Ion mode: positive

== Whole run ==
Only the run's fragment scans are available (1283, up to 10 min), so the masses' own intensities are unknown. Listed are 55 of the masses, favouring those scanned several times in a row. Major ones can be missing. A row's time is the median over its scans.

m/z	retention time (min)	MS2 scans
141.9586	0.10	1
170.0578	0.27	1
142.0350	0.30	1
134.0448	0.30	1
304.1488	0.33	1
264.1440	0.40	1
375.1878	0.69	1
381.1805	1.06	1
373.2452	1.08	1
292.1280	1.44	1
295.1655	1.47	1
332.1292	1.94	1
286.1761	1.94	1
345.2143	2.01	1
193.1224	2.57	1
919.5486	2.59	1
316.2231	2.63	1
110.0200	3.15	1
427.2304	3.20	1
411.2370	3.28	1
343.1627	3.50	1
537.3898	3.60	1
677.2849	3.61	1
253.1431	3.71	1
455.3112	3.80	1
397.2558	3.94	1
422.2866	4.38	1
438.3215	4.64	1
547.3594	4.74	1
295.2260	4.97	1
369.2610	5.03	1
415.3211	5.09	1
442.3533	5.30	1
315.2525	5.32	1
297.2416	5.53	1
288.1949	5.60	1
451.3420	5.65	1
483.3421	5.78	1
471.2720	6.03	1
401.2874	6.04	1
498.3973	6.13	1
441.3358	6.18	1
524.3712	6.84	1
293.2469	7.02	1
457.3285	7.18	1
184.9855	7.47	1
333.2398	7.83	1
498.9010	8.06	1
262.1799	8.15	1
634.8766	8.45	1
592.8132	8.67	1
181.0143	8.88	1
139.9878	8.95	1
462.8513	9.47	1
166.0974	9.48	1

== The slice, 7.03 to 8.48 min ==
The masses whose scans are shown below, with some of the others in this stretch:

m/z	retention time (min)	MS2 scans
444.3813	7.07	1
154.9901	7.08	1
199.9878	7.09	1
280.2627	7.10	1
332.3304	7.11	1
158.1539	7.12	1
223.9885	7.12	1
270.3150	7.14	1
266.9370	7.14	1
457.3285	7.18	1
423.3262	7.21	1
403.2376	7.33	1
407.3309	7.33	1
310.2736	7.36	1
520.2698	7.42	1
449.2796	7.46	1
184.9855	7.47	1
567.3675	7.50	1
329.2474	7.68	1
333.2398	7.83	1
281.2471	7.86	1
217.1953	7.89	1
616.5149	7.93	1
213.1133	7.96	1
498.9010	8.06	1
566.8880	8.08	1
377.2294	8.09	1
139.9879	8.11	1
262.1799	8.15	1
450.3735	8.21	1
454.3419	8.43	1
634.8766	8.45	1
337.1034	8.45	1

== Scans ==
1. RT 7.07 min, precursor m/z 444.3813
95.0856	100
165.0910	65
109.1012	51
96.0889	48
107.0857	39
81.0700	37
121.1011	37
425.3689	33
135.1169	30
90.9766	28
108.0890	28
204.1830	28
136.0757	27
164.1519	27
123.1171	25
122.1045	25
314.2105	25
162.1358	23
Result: Best ion formula, uncertain: C29H50NO2+. This spectrum alone may not be enough to confirm it. Confidence 0.63.
Fragment ions:
- 165.0910 C10H13O2+
- 135.1169 C10H15+
- 123.1171 C9H15+
- 121.1011 C9H13+
- 109.1012 C8H13+
- 107.0857 C8H11+
- 95.0856 C7H11+
- 81.0700 C6H9+

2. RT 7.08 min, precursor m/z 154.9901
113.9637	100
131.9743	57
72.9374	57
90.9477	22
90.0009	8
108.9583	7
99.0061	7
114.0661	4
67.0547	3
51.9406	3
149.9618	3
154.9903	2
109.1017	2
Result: Reads as inorganic or metal-containing ion. Confidence 0.80.

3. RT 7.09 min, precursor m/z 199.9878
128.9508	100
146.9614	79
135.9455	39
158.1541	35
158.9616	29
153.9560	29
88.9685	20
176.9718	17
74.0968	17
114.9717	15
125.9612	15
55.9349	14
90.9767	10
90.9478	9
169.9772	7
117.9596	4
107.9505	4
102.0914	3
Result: Reads as inorganic or metal-containing ion. Confidence 0.80.

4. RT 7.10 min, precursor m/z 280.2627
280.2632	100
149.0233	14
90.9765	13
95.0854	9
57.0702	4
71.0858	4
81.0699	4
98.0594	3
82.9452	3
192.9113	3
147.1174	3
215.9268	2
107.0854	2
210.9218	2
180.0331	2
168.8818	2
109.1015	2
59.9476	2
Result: Best ion formula, uncertain: C18H34NO+. This scan alone may not settle the call.

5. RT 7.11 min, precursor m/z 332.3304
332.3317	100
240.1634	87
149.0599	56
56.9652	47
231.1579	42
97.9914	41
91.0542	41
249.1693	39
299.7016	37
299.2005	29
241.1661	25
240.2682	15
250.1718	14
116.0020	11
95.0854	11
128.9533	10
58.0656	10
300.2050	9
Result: Composition C23H42N+; not identified further. Some main peaks are unassigned, so the spectrum may be mixed.

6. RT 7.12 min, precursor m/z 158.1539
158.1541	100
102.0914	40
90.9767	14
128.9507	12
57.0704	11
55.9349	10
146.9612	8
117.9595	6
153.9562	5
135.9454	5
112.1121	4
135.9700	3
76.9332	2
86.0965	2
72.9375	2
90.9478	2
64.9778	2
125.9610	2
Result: Ion C9H20NO+, likely [M+H]+ of C9H19NO; structure open.

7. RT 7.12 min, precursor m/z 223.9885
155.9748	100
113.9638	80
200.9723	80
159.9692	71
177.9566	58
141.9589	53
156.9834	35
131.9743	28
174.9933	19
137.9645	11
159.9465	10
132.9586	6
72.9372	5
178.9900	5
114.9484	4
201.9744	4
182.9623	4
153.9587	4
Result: Reads as inorganic or metal-containing ion. Confidence 0.80.

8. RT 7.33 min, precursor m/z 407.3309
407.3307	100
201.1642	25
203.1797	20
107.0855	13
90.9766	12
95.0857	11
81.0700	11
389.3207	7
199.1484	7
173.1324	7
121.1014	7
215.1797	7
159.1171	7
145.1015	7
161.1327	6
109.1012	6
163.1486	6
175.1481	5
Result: Best ion formula, uncertain: C29H43O+. Confidence 0.89.
Fragment ions:
- 407.3307 precursor
- 389.3207 C29H41+ (loss of H2O)
- 215.1797 C16H23+
- 203.1797 C15H23+
- 201.1642 C15H21+
- 199.1484 C15H19+
- 175.1481 C13H19+
- 173.1324 C13H17+
- 163.1486 C12H19+
- 161.1327 C12H17+
- 159.1171 C12H15+
- 145.1015 C11H13+
- 121.1014 C9H13+
- 109.1012 C8H13+
- 107.0855 C8H11+
- 95.0857 C7H11+
- 81.0700 C6H9+

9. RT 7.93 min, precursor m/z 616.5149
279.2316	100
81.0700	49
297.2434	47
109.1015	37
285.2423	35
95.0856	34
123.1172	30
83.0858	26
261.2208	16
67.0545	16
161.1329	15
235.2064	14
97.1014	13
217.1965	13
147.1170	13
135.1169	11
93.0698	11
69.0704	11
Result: Composition C35H70NO7+; not identified further. Confidence 1.00.
Fragment ions:
- 297.2434 C18H33O3+
- 285.2423 C17H33O3+
- 279.2316 C18H31O2+
- 261.2208 C18H29O+
- 235.2064 C16H27O+
- 161.1329 C12H17+
- 147.1170 C11H15+
- 135.1169 C10H15+
- 123.1172 C9H15+
- 109.1015 C8H13+
- 97.1014 C7H13+
- 95.0856 C7H11+
- 93.0698 C7H9+
- 83.0858 C6H11+
- 81.0700 C6H9+
- 69.0704 C5H9+
- 67.0545 C5H7+

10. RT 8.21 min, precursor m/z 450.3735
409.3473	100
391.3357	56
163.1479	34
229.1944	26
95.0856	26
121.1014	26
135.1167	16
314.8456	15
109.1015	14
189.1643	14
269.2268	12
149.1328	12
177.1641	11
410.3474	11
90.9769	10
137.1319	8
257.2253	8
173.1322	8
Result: Best ion formula, uncertain: C31H48NO+. Another ion of the same compound would help confirm this. Confidence 0.53.
Fragment ions:
- 409.3473 C29H45O+ (loss of C2H3N)
- 391.3357 C29H43+ (loss of C2H5NO)
- 269.2268 C20H29+
- 257.2253 C19H29+
- 229.1944 C17H25+
- 189.1643 C14H21+
- 177.1641 C13H21+
- 173.1322 C13H17+
- 163.1479 C12H19+
- 149.1328 C11H17+
- 137.1319 C10H17+
- 135.1167 C10H15+
- 121.1014 C9H13+
- 109.1015 C8H13+
- 95.0856 C7H11+

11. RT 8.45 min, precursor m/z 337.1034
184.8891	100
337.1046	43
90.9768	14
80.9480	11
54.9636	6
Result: Best ion formula, uncertain: C18H18NaO5+. Another ion of the same compound would help confirm this. Some main peaks are unassigned, so the spectrum may be mixed.

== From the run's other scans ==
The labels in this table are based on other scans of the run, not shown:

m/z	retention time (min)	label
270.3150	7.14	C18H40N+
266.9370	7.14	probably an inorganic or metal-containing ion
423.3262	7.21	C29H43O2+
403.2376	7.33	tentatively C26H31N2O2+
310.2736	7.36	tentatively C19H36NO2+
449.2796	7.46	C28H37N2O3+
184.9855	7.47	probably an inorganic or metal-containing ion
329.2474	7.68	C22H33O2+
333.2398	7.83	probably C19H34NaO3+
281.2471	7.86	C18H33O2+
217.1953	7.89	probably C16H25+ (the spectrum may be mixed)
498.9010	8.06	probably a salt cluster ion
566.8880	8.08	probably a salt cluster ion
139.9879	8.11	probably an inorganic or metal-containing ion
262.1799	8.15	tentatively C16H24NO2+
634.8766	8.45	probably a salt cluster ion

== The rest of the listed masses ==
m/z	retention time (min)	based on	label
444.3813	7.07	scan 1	tentatively C29H50NO2+
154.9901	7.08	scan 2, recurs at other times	probably an inorganic or metal-containing ion (perhaps background, or a peak's tail)
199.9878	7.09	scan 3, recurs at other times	probably an inorganic or metal-containing ion (perhaps background, or a peak's tail)
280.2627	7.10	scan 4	tentatively C18H34NO+
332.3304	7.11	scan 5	probably C23H42N+ (the spectrum may be mixed)
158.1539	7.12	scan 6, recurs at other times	probably C9H19NO [M+H]+ (perhaps background, or a peak's tail)
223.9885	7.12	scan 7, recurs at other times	probably an inorganic or metal-containing ion (perhaps background, or a peak's tail)
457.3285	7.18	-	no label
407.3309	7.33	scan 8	tentatively C29H43O+
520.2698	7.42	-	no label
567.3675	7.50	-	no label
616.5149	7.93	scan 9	C35H70NO7+
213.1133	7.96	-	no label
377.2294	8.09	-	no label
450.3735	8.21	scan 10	tentatively C31H48NO+
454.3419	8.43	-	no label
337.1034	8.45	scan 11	tentatively C18H18NaO5+ (the spectrum may be mixed)